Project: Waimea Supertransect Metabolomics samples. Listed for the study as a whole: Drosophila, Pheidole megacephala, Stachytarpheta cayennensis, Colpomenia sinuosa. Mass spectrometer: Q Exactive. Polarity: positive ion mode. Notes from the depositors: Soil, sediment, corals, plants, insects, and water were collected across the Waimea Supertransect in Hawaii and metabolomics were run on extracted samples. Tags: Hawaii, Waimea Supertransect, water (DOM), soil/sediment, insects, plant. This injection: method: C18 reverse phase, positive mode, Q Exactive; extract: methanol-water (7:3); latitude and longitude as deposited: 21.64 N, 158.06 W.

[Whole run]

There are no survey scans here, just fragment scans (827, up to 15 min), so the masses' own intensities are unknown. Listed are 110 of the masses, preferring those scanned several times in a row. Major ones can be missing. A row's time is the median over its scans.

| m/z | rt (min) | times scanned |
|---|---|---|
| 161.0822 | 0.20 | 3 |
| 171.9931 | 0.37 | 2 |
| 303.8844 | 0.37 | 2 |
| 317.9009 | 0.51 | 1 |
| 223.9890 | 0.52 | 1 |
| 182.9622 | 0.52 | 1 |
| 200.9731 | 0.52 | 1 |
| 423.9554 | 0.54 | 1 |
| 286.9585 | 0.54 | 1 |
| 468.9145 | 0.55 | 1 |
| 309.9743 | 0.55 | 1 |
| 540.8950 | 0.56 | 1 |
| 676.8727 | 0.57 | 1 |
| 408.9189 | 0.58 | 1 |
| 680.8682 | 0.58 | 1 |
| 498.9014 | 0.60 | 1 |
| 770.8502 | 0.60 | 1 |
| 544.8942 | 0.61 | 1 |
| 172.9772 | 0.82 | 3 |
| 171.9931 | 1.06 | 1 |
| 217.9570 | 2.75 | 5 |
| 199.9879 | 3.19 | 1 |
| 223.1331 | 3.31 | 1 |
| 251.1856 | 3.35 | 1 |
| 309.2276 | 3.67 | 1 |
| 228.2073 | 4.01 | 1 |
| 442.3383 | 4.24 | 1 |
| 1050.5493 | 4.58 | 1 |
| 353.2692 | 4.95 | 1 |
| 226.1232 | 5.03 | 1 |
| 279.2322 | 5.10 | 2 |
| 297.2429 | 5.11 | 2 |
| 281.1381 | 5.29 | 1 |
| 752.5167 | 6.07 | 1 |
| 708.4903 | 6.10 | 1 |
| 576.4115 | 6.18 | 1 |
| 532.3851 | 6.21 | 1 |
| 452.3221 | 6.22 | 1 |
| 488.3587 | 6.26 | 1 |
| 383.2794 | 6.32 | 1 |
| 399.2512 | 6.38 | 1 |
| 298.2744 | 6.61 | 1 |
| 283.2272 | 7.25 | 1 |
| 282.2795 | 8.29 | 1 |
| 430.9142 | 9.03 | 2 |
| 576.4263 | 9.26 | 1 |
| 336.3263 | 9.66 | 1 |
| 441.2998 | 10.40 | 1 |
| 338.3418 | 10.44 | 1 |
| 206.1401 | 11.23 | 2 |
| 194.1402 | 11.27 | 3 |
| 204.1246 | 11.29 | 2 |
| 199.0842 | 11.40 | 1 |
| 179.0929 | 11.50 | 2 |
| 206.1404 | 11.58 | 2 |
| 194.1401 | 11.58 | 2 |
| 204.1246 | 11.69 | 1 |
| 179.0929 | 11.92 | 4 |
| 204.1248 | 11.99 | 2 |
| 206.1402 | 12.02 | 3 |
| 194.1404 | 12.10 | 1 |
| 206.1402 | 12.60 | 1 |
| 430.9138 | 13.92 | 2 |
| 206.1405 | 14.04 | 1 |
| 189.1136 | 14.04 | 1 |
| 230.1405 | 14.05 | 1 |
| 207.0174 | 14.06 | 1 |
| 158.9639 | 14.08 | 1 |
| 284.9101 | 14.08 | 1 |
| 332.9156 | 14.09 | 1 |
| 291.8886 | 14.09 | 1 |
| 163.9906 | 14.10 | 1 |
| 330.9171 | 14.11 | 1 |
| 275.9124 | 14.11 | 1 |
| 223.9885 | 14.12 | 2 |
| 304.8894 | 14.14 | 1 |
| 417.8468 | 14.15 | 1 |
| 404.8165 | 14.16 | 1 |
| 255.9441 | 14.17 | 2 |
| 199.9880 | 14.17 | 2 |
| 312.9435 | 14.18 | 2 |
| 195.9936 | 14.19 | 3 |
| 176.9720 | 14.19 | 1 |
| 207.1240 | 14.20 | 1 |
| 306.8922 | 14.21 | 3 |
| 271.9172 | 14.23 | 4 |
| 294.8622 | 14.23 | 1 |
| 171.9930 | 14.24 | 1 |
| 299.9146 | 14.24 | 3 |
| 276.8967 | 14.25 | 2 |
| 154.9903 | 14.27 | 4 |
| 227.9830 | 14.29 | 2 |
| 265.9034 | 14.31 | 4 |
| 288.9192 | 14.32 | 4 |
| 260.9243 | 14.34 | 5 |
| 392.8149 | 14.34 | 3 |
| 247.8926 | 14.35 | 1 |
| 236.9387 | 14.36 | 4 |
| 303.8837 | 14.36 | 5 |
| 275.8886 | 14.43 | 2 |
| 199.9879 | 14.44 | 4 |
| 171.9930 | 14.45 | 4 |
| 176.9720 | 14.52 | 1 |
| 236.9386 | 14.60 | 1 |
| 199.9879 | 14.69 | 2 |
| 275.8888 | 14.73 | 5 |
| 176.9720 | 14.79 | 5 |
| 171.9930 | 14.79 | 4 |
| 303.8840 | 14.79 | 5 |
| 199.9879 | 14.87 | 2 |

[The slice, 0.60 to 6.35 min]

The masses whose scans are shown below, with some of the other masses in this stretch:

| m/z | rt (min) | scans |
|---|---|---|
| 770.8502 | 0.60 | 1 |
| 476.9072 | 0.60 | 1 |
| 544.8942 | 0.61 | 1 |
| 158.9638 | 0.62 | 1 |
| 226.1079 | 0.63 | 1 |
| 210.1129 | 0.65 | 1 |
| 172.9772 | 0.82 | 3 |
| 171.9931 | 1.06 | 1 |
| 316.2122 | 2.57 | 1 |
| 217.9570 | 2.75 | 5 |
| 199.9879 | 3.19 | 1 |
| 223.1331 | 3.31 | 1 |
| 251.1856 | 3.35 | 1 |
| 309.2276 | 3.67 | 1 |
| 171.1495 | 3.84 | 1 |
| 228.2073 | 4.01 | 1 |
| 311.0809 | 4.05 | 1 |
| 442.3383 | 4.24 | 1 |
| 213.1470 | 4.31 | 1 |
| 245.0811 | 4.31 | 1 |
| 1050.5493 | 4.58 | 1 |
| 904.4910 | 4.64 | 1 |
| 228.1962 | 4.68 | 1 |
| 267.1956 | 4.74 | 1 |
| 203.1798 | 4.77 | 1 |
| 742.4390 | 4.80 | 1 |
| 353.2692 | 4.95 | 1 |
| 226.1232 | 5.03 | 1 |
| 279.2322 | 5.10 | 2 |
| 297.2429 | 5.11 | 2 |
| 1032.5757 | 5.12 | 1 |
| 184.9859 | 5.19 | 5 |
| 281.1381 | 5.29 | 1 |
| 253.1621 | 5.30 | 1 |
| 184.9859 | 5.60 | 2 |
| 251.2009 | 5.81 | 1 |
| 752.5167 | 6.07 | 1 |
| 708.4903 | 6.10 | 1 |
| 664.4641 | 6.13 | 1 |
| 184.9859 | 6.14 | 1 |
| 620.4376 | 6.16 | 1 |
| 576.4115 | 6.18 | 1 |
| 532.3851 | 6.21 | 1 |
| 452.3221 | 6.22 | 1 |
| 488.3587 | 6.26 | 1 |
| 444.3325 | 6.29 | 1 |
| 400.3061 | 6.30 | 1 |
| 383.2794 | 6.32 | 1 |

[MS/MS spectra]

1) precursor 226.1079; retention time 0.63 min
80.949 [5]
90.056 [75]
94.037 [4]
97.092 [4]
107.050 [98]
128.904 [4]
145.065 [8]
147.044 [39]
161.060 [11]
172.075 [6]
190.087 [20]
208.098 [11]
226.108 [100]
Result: Ion formula probably C11H16NO4+.
Fragment ions: 226.108: C11H16NO4+ (precursor); 208.098: C11H14NO3+ loss of H2O; 190.087: C11H12NO2+ loss of 2 H2O; 161.060: C10H9O2+; 147.044: C9H7O2+; 145.065: C10H9O+; 107.050: C7H7O+; 90.056: C3H8NO2+

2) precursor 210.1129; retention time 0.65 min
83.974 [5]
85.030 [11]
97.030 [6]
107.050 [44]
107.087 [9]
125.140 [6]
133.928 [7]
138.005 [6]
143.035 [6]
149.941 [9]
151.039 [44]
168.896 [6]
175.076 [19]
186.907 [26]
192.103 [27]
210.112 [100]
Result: Composition C11H16NO3+; not identified further.
Fragment ions: 210.112: C11H16NO3+ (precursor); 192.103: C11H14NO2+ loss of H2O; 175.076: C11H11O2+ loss of H2O + NH3; 151.039: C8H7O3+ loss of C3H9N; 107.087: C8H11+; 107.050: C7H7O+; 97.030: C5H5O2+; 85.030: C4H5O2+

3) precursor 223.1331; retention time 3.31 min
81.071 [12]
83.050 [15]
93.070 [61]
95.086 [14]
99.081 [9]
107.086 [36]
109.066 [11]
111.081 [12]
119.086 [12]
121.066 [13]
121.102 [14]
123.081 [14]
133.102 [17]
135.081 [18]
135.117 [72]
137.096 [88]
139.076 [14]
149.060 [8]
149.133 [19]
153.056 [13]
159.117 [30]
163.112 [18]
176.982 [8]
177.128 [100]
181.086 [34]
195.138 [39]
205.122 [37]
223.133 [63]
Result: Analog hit: 5-(6-Methyl-6-hydroxyheptyl)furan-2(5H)-one | CC(C)(O)CCCCCC1C=CC(=O)O1 | [M+H-H2O]+ | delta +27.9949 | +CO. That gives C13H19O3+. The formula is firmer than the structure.
Fragment ions: 223.133: C13H19O3+ (precursor); 205.122: C13H17O2+ loss of H2O; 195.138: C12H19O2+ loss of CO; 181.086: C10H13O3+ loss of C3H6; 177.128: C12H17O+ loss of CH2O2; 163.112: C11H15O+ loss of C2H4O2; 159.117: C12H15+ loss of CH2O2 + H2O; 153.056: C8H9O3+ loss of C5H10; 149.133: C11H17+ loss of C2H2O3; 149.060: C9H9O2+ loss of C4H10O; 139.076: C8H11O2+ loss of C5H8O; 137.096: C9H13O+ loss of C4H6O2; 135.117: C10H15+ loss of C3H4O3; 135.081: C9H11O+ loss of C4H8O2; 133.102: C10H13+ loss of C3H6O3; 123.081: C8H11O+; 121.102: C9H13+; 121.066: C8H9O+; 119.086: C9H11+; 111.081: C7H11O+; 109.066: C7H9O+; 107.086: C8H11+; 95.086: C7H11+; 93.070: C7H9+; 83.050: C5H7O+; 81.071: C6H9+

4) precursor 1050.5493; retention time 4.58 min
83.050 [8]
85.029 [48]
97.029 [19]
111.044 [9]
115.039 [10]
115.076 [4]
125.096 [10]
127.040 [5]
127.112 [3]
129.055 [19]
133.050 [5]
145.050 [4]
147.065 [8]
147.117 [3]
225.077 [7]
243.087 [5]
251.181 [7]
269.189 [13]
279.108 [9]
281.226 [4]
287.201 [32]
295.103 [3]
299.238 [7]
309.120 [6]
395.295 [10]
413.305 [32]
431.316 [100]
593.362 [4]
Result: Likely formula C50H80O22 ([M+NH4]+, ion C50H84NO22+). Class: Steroids and steroid derivatives.
Structure candidates for C50H80O22 [M+NH4]+, most likely first: CC(CCC(=O)C(C)C1C(=O)CC2C3CC=C4CC(OC5OC(CO)C(OC6OC(CO)C(O)C6O)C(O)C5OC5OC(C)C(O)C(O)C5O)CCC4(C)C3CCC21C)COC1OC(CO)C(O)C(O)C1O, p=0.22; CC1CCC2(OC1)OC1CC3C4CC=C5CC(OC6OC(CO)C(OC7OC(COC8OC(CO)C(O)C(O)C8O)C(O)C7O)C(O)C6OC6OC(C)C(O)C(O)C6O)CCC5(C)C4CCC3(C)C1(O)C2C, p=0.06; CC1CCC2(OC1)OC1CC3C4CC=C5CC(O)CC(OC6OC(CO)C(O)C(OC7OC(C)C(O)C(OC8OC(CO)C(O)C(O)C8O)C7OC7OCC(O)C(O)C7O)C6O)C5(C)C4CCC3(C)C1C2C, p=0.06; something else, p=0.66
Fragment ions: 431.316: C27H43O4+; 413.305: C27H41O3+; 395.295: C27H39O2+; 309.120: C12H21O9+; 299.238: C21H31O+; 287.201: C19H27O2+; 281.226: C21H29+; 279.108: C11H19O8+; 251.181: C19H23+; 243.087: C11H15O6+; 225.077: C11H13O5+; 147.065: C6H11O4+; 133.050: C5H9O4+; 129.055: C6H9O3+; 127.040: C6H7O3+; 125.096: C8H13O+; 115.076: C6H11O2+; 115.039: C5H7O3+; 111.044: C6H7O2+; 97.029: C5H5O2+; 85.029: C4H5O2+; 83.050: C5H7O+

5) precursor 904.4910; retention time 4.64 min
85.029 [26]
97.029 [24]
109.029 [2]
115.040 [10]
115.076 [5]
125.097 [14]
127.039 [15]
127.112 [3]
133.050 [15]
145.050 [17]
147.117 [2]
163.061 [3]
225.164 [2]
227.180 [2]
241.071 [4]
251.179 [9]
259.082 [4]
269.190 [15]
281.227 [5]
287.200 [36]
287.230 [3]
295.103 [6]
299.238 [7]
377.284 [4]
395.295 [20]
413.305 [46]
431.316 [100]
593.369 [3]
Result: Likely formula C44H70O18 ([M+NH4]+, ion C44H74NO18+). Class: Steroids and steroid derivatives.
Fragment ions: 431.316: C27H43O4+; 413.305: C27H41O3+; 395.295: C27H39O2+; 377.284: C27H37O+; 299.238: C21H31O+; 295.103: C11H19O9+; 287.200: C19H27O2+; 281.227: C21H29+; 269.190: C19H25O+; 259.082: C11H15O7+; 251.179: C19H23+; 241.071: C11H13O6+; 145.050: C6H9O4+; 133.050: C5H9O4+; 127.039: C6H7O3+; 125.097: C8H13O+; 115.076: C6H11O2+; 115.040: C5H7O3+; 97.029: C5H5O2+; 85.029: C4H5O2+

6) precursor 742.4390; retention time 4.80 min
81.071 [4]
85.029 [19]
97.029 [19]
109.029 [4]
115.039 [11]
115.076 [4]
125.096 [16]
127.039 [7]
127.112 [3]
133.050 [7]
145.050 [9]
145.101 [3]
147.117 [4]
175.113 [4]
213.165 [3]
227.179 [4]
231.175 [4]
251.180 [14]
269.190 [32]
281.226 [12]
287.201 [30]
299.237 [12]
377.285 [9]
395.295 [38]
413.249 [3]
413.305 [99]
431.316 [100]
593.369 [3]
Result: Likely formula C38H60O13 ([M+NH4]+, ion C38H64NO13+).
Fragment ions: 431.316: C27H43O4+; 413.305: C27H41O3+; 395.295: C27H39O2+; 377.285: C27H37O+; 299.237: C21H31O+; 287.201: C19H27O2+; 281.226: C21H29+; 269.190: C19H25O+; 251.180: C19H23+; 145.050: C6H9O4+; 133.050: C5H9O4+; 127.039: C6H7O3+; 125.096: C8H13O+; 115.076: C6H11O2+; 115.039: C5H7O3+; 97.029: C5H5O2+; 85.029: C4H5O2+; 81.071: C6H9+

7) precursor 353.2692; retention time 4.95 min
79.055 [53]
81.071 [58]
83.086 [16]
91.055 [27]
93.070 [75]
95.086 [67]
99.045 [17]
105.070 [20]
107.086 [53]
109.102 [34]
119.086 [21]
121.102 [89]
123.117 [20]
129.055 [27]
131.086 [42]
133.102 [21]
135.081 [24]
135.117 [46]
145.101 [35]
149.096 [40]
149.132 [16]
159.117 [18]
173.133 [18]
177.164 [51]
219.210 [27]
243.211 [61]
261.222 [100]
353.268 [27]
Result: Probably MG 18:3, C21H36O4, as [M+H]+.
Fragment ions: 353.268: C21H37O4+ (precursor); 261.222: C18H29O+ loss of C3H8O3; 243.211: C18H27+; 219.210: C16H27+; 177.164: C13H21+; 173.133: C13H17+; 159.117: C12H15+; 149.132: C11H17+; 149.096: C10H13O+; 145.101: C11H13+; 135.117: C10H15+; 135.081: C9H11O+; 133.102: C10H13+; 131.086: C10H11+; 129.055: C6H9O3+; 123.117: C9H15+; 121.102: C9H13+; 119.086: C9H11+; 109.102: C8H13+; 107.086: C8H11+; 105.070: C8H9+; 99.045: C5H7O2+; 95.086: C7H11+; 93.070: C7H9+; 91.055: C7H7+; 83.086: C6H11+; 81.071: C6H9+; 79.055: C6H7+

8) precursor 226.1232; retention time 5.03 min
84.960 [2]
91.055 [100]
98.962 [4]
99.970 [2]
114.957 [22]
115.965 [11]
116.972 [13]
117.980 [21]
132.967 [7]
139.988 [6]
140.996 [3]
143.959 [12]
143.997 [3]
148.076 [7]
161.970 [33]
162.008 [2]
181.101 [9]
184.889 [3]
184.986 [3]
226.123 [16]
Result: Composition C15H16NO+; not identified further.

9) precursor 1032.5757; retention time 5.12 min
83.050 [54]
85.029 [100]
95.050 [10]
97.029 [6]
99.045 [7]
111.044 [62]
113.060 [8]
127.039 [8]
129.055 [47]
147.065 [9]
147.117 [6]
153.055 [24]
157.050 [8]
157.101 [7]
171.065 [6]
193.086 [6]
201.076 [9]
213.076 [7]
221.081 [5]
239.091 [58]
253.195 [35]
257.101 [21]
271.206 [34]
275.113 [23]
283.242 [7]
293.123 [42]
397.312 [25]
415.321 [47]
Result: Tentatively CC1CCC2(OC1)OC1CC3C4CC=C5CC(OC6OC(CO)C(OC7OC(C)C(O)C(O)C7O)C(O)C6OC6OC(C)C(OC7OC(C)C(O)C(O)C7O)C(O)C6O)CCC5(C)C4CCC3(C)C1C2C or a related isomer (C51H82O20, [M+NH4]+). Class: Steroids and steroid derivatives.
Fragment ions: 415.321: C27H43O3+; 397.312: C27H41O2+; 293.123: C12H21O8+; 283.242: C21H31+; 275.113: C12H19O7+; 271.206: C19H27O+; 253.195: C19H25+; 239.091: C12H15O5+; 221.081: C12H13O4+; 213.076: C10H13O5+; 201.076: C9H13O5+; 193.086: C11H13O3+; 157.101: C12H13+; 157.050: C7H9O4+; 153.055: C8H9O3+; 147.117: C11H15+; 147.065: C6H11O4+; 129.055: C6H9O3+; 127.039: C6H7O3+; 113.060: C6H9O2+; 111.044: C6H7O2+; 99.045: C5H7O2+; 97.029: C5H5O2+; 95.050: C6H7O+; 85.029: C4H5O2+; 83.050: C5H7O+

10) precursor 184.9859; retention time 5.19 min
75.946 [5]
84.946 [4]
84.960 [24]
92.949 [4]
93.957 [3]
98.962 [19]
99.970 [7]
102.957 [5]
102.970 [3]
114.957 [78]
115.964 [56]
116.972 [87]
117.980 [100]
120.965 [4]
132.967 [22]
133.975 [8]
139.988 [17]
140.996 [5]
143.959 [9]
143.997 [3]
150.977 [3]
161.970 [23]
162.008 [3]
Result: Reads as inorganic or metal-containing ion.

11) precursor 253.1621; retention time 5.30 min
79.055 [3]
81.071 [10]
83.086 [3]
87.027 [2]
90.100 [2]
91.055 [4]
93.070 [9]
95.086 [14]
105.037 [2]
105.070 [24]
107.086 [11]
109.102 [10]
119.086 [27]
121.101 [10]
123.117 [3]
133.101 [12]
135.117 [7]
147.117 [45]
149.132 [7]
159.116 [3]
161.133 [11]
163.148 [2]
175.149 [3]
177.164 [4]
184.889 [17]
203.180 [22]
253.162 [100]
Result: Ion formula probably C15H25OS+.
Fragment ions: 253.162: C15H25OS+ (precursor); 203.180: C15H23+ loss of H2OS; 177.164: C13H21+ loss of C2H4OS; 175.149: C13H19+ loss of C2H6OS; 163.148: C12H19+ loss of C3H6OS; 161.133: C12H17+ loss of C3H8OS; 149.132: C11H17+; 147.117: C11H15+; 135.117: C10H15+; 133.101: C10H13+; 123.117: C9H15+; 121.101: C9H13+; 119.086: C9H11+; 109.102: C8H13+; 107.086: C8H11+; 105.070: C8H9+; 105.037: C4H9OS+; 95.086: C7H11+; 93.070: C7H9+; 91.055: C7H7+; 87.027: C4H7S+; 83.086: C6H11+; 81.071: C6H9+; 79.055: C6H7+

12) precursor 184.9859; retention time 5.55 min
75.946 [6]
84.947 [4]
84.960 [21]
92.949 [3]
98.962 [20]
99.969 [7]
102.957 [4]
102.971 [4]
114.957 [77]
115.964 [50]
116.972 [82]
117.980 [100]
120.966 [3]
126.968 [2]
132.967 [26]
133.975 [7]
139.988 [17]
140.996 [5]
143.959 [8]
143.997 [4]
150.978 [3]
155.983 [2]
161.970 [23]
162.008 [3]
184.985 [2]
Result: Reads as inorganic or metal-containing ion.

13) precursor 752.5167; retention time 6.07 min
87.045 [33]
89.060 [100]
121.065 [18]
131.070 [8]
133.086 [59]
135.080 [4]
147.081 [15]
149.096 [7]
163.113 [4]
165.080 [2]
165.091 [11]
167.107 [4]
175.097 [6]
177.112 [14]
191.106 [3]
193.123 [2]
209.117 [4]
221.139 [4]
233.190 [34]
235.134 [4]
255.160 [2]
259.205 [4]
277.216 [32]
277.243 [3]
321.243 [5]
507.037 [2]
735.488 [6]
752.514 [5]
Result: [M+NH4]+ of C38H70O13; best candidate, uncertain: CC(C)(C)CC(C)(C)c1ccc(OCCOCCOCCOCCOCCOCCOCCOCCOCCOCCOCCOCCO)cc1.
Structure candidates for C38H70O13 [M+NH4]+, most likely first: CC(C)(C)CC(C)(C)c1ccc(OCCOCCOCCOCCOCCOCCOCCOCCOCCOCCOCCOCCO)cc1, p=0.59; CCCCCCCCc1ccc(OCCOCCOCCOCCOCCOCCOCCOCCOCCOCCOCCOCCO)cc1, p=0.08; something else, p=0.33
Fragment ions: 752.514: C38H74NO13+ (precursor); 735.488: C38H71O13+ loss of NH3; 321.243: C20H33O3+; 277.216: C18H29O2+; 259.205: C18H27O+; 233.190: C16H25O+; 177.112: C8H17O4+; 175.097: C8H15O4+; 165.091: C10H13O2+; 149.096: C10H13O+; 147.081: C10H11O+; 133.086: C6H13O3+; 131.070: C6H11O3+; 121.065: C8H9O+; 89.060: C4H9O2+; 87.045: C4H7O2+

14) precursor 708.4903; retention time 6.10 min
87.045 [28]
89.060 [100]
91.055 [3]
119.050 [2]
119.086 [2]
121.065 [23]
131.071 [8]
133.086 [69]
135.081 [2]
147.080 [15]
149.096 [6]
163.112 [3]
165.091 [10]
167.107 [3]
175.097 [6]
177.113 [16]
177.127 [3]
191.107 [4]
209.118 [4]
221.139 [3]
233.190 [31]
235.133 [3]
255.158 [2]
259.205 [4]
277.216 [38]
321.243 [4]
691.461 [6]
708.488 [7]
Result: [M+NH4]+ of C36H66O12; best candidate, uncertain: Octoxynol-11, CC(C)(C)CC(C)(C)c1ccc(OCCOCCOCCOCCOCCOCCOCCOCCOCCOCCOCCO)cc1.
Structure candidates for C36H66O12 [M+NH4]+, most likely first: Octoxynol-11, CC(C)(C)CC(C)(C)c1ccc(OCCOCCOCCOCCOCCOCCOCCOCCOCCOCCOCCO)cc1, p=0.58; CCCCCCCCc1ccc(OCCOCCOCCOCCOCCOCCOCCOCCOCCOCCOCCO)cc1, p=0.08; something else, p=0.34
Fragment ions: 708.488: C36H70NO12+ (precursor); 321.243: C20H33O3+; 277.216: C18H29O2+; 233.190: C16H25O+; 177.113: C8H17O4+; 175.097: C8H15O4+; 165.091: C10H13O2+; 149.096: C10H13O+; 147.080: C10H11O+; 133.086: C6H13O3+; 131.071: C6H11O3+; 121.065: C8H9O+; 89.060: C4H9O2+; 87.045: C4H7O2+

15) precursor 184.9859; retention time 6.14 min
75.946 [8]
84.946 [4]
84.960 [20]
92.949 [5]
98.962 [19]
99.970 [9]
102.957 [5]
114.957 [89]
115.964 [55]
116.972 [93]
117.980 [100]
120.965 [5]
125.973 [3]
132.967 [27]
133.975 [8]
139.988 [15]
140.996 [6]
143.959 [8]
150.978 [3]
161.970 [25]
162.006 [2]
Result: Reads as inorganic or metal-containing ion.

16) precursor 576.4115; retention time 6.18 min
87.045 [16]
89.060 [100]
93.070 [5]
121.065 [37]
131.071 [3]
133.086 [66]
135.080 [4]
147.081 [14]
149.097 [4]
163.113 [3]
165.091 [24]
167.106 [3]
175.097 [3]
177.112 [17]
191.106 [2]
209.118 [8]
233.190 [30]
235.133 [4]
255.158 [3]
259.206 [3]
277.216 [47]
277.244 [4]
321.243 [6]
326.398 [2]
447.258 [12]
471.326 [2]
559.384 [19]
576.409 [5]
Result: [M+NH4]+ of C30H54O9; best candidate, uncertain: Anapoe-X-114, CC(C)(C)CC(C)(C)c1ccc(OCCOCCOCCOCCOCCOCCOCCOCCO)cc1.
Structure candidates for C30H54O9 [M+NH4]+, most likely first: Anapoe-X-114, CC(C)(C)CC(C)(C)c1ccc(OCCOCCOCCOCCOCCOCCOCCOCCO)cc1, p=0.53; CCCCCCCCc1ccc(OCCOCCOCCOCCOCCOCCOCCOCCO)cc1, p=0.11; something else, p=0.36
Fragment ions: 576.409: C30H58NO9+ (precursor); 559.384: C30H55O9+ loss of NH3; 447.258: C22H39O9+; 277.216: C18H29O2+; 233.190: C16H25O+; 209.118: C12H17O3+; 177.112: C8H17O4+; 165.091: C10H13O2+; 149.097: C10H13O+; 147.081: C10H11O+; 133.086: C6H13O3+; 121.065: C8H9O+; 93.070: C7H9+; 89.060: C4H9O2+; 87.045: C4H7O2+

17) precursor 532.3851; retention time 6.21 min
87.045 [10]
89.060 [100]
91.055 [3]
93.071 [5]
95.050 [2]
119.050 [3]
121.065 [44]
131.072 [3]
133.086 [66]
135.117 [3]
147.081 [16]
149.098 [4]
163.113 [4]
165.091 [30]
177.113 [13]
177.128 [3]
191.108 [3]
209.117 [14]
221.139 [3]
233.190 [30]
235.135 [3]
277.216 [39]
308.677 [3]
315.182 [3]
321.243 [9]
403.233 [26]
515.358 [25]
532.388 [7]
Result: [M+NH4]+ of C28H50O8; best candidate, uncertain: CC(C)(C)CC(C)(C)c1ccc(OCCOCCOCCOCCOCCOCCOCCO)cc1. Class: Benzene and substituted derivatives.
Structure candidates for C28H50O8 [M+NH4]+, most likely first: CC(C)(C)CC(C)(C)c1ccc(OCCOCCOCCOCCOCCOCCOCCO)cc1, p=0.68; something else, p=0.32
Fragment ions: 532.388: C28H54NO8+ (precursor); 515.358: C28H51O8+ loss of NH3; 403.233: C20H35O8+; 277.216: C18H29O2+; 233.190: C16H25O+; 209.117: C12H17O3+; 165.091: C10H13O2+; 147.081: C10H11O+; 121.065: C8H9O+; 93.071: C7H9+; 87.045: C4H7O2+

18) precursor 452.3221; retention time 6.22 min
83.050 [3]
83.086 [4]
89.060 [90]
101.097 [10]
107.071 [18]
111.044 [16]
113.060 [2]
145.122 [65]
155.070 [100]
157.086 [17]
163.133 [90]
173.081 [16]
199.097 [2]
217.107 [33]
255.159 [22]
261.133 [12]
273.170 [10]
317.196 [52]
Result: Likely Bis[2-(2-butoxyethoxy)ethyl] hexandioate, CCCCOCCOCCOC(=O)CCCCC(=O)OCCOCCOCCCC (C22H42O8, [M+NH4]+).
Structure candidates for C22H42O8 [M+NH4]+, most likely first: Bis[2-(2-butoxyethoxy)ethyl] hexandioate, CCCCOCCOCCOC(=O)CCCCC(=O)OCCOCCOCCCC, p=0.71; bis[2-(2-butoxyethoxy)ethyl] 2-propylpropanedioate, CCCCOCCOCCOC(=O)C(CCC)C(=O)OCCOCCOCCCC, p=0.03; something else, p=0.26
Fragment ions: 217.107: C10H17O5+; 173.081: C8H13O4+; 163.133: C8H19O3+ (*OCCOCCOCCCC); 157.086: C8H13O3+; 155.070: C8H11O3+; 145.122: C8H17O2+ (*CCOCCOCCCC); 111.044: C6H7O2+; 107.071: C4H11O3+; 101.097: C6H13O+ (*CCOCCCC); 89.060: C4H9O2+

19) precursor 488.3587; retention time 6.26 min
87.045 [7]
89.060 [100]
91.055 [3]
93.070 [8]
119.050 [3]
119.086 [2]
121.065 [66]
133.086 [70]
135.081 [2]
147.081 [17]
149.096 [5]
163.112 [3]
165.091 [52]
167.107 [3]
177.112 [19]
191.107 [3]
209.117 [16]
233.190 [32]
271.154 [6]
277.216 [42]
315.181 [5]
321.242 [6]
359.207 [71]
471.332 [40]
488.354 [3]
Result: Likely CC(C)(C)CC(C)(C)c1ccc(OCCOCCOCCOCCOCCOCCO)cc1 (C26H46O7, [M+NH4]+). Class: Benzene and substituted derivatives.
Structure candidates for C26H46O7 [M+NH4]+, most likely first: CC(C)(C)CC(C)(C)c1ccc(OCCOCCOCCOCCOCCOCCO)cc1, p=0.78; something else, p=0.22
Fragment ions: 488.354: C26H50NO7+ (precursor); 471.332: C26H47O7+ loss of NH3; 359.207: C18H31O7+ (*c1ccc(OCCOCCOCCOCCOCCOCCO)cc1); 315.181: C16H27O6+; 271.154: C14H23O5+; 233.190: C16H25O+ (*CCOc1ccc(C(C)(C)CC(C)(C)C)cc1); 209.117: C12H17O3+; 165.091: C10H13O2+; 149.096: C10H13O+; 147.081: C10H11O+; 121.065: C8H9O+; 93.070: C7H9+; 87.045: C4H7O2+

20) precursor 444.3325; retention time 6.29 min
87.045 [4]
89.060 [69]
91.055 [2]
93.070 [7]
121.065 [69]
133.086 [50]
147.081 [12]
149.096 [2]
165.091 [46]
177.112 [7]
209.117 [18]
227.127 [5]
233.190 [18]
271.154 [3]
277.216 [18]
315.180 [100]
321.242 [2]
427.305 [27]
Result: Likely CC(C)(C)CC(C)(C)c1ccc(OCCOCCOCCOCCOCCO)cc1 (C24H42O6, [M+NH4]+). Class: Benzene and substituted derivatives.
Structure candidates for C24H42O6 [M+NH4]+, most likely first: CC(C)(C)CC(C)(C)c1ccc(OCCOCCOCCOCCOCCO)cc1, p=0.77; something else, p=0.23
Fragment ions: 427.305: C24H43O6+ loss of NH3; 315.180: C16H27O6+ (*c1ccc(OCCOCCOCCOCCOCCO)cc1); 233.190: C16H25O+ (*CCOc1ccc(C(C)(C)CC(C)(C)C)cc1); 209.117: C12H17O3+; 165.091: C10H13O2+; 147.081: C10H11O+; 121.065: C8H9O+; 93.070: C7H9+

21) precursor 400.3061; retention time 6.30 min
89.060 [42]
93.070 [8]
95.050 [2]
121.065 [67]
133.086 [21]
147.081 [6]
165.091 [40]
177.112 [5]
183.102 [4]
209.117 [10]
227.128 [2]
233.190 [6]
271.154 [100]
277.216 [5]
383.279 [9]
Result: Likely Triton X-45(n=4), CC(C)(C)CC(C)(C)c1ccc(OCCOCCOCCOCCO)cc1 (C22H38O5, [M+NH4]+).
Structure candidates for C22H38O5 [M+NH4]+, most likely first: Triton X-45(n=4), CC(C)(C)CC(C)(C)c1ccc(OCCOCCOCCOCCO)cc1, p=0.79; something else, p=0.21
Fragment ions: 383.279: C22H39O5+ loss of NH3; 271.154: C14H23O5+ (*c1ccc(OCCOCCOCCOCCO)cc1); 209.117: C12H17O3+; 165.091: C10H13O2+; 147.081: C10H11O+; 121.065: C8H9O+; 93.070: C7H9+

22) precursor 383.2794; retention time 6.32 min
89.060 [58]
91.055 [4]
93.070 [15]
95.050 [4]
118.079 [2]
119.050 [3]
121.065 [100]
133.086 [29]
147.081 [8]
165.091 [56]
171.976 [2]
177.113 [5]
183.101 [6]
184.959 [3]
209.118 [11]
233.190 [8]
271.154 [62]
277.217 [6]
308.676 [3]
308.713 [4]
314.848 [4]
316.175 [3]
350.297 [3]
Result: Appears at about the same time as scan 21, and the two masses fit one molecule, C22H38O5, as [M+NH4]+ there and [M+H]+ here. Likely Triton X-45(n=4), CC(C)(C)CC(C)(C)c1ccc(OCCOCCOCCOCCO)cc1 (C22H38O5, [M+H]+). Class: Benzene and substituted derivatives.
Structure candidates for C22H38O5 [M+H]+, most likely first: Triton X-45(n=4), CC(C)(C)CC(C)(C)c1ccc(OCCOCCOCCOCCO)cc1, p=0.76; something else, p=0.24
Fragment ions: 277.217: C18H29O2+ (*CCOCCOc1ccc(C(C)(C)CC(C)(C)C)cc1); 271.154: C14H23O5+ (*c1ccc(OCCOCCOCCOCCO)cc1); 233.190: C16H25O+ (*CCOc1ccc(C(C)(C)CC(C)(C)C)cc1); 209.118: C12H17O3+; 183.101: C10H15O3+; 165.091: C10H13O2+; 147.081: C10H11O+; 121.065: C8H9O+; 93.070: C7H9+

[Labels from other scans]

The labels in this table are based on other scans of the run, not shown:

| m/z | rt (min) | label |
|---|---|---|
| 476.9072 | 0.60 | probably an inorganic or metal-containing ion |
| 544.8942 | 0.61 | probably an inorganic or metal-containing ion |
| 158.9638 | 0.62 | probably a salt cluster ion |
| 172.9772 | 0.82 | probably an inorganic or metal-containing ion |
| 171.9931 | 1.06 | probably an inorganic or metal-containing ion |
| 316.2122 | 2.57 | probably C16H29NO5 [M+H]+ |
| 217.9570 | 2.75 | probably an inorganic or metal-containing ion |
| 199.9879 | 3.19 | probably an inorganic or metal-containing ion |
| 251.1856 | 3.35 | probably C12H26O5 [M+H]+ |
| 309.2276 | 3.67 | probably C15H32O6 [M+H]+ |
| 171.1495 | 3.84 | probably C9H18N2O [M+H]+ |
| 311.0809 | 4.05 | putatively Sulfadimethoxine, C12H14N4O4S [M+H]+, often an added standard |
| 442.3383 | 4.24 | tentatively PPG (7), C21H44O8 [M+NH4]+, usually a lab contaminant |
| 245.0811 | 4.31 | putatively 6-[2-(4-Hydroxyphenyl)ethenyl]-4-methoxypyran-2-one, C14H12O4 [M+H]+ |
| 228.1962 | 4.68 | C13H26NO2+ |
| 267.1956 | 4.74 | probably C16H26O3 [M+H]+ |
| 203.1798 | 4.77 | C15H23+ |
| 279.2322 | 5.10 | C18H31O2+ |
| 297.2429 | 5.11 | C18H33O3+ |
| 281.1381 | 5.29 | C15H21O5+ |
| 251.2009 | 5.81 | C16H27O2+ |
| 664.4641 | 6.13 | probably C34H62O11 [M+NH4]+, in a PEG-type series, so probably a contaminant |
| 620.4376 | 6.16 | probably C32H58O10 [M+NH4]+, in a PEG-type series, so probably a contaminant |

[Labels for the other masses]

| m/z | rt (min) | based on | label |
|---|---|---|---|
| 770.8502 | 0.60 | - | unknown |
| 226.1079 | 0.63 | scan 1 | tentatively C11H16NO4+ |
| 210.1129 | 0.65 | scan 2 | C11H16NO3+ |
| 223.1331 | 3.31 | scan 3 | C13H19O3+ |
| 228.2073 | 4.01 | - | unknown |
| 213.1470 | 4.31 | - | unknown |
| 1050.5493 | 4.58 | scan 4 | probably C50H80O22 [M+NH4]+ |
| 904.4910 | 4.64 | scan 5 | probably C44H70O18 [M+NH4]+ |
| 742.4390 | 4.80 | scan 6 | probably C38H60O13 [M+NH4]+ |
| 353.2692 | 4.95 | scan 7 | likely MG 18:3, C21H36O4 [M+H]+ |
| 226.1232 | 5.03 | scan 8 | probably C15H16NO+ |
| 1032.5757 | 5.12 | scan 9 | tentatively CC1CCC2(OC1)OC1CC3C4CC=C5CC(OC6OC(CO)C(OC7OC(C)C(O)C(O)C7O)C(O)C6OC6OC(C)C(OC7OC(C)C(O)C(O)C7O)C(O)C6O)CCC5(C)C4CCC3(C)C1C2C or an isomer, C51H82O20 [M+NH4]+ |
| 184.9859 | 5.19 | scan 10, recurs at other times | probably an inorganic or metal-containing ion (perhaps background, or a peak's tail) |
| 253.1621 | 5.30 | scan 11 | tentatively C15H25OS+ |
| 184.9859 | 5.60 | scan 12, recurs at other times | probably an inorganic or metal-containing ion (perhaps background, or a peak's tail) |
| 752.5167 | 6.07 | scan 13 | tentatively CC(C)(C)CC(C)(C)c1ccc(OCCOCCOCCOCCOCCOCCOCCOCCOCCOCCOCCOCCO)cc1, C38H70O13 [M+NH4]+, usually a lab contaminant |
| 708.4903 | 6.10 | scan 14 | tentatively Octoxynol-11, C36H66O12 [M+NH4]+, usually a lab contaminant |
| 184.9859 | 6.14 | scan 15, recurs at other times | probably an inorganic or metal-containing ion (perhaps background, or a peak's tail) |
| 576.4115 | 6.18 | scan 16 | tentatively Anapoe-X-114, C30H54O9 [M+NH4]+, usually a lab contaminant |
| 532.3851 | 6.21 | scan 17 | tentatively CC(C)(C)CC(C)(C)c1ccc(OCCOCCOCCOCCOCCOCCOCCO)cc1, C28H50O8 [M+NH4]+, usually a lab contaminant |
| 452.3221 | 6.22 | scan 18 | likely Bis[2-(2-butoxyethoxy)ethyl] hexandioate, C22H42O8 [M+NH4]+, usually a lab contaminant |
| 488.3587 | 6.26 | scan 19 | likely CC(C)(C)CC(C)(C)c1ccc(OCCOCCOCCOCCOCCOCCO)cc1, C26H46O7 [M+NH4]+, usually a lab contaminant |
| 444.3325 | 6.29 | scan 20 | likely CC(C)(C)CC(C)(C)c1ccc(OCCOCCOCCOCCOCCO)cc1, C24H42O6 [M+NH4]+, usually a lab contaminant |
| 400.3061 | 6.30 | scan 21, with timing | probably [M+NH4]+ of the molecule that gives 383.2794 (likely Triton X-45(n=4)), usually a lab contaminant |
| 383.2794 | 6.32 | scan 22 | likely Triton X-45(n=4), C22H38O5 [M+H]+, usually a lab contaminant |

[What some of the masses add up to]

- At 6.32 min, 2 masses probably come from one molecule, likely Triton X-45(n=4) (C22H38O5), usually a lab contaminant: 383.2794 [M+H]+ and 400.3061 [M+NH4]+.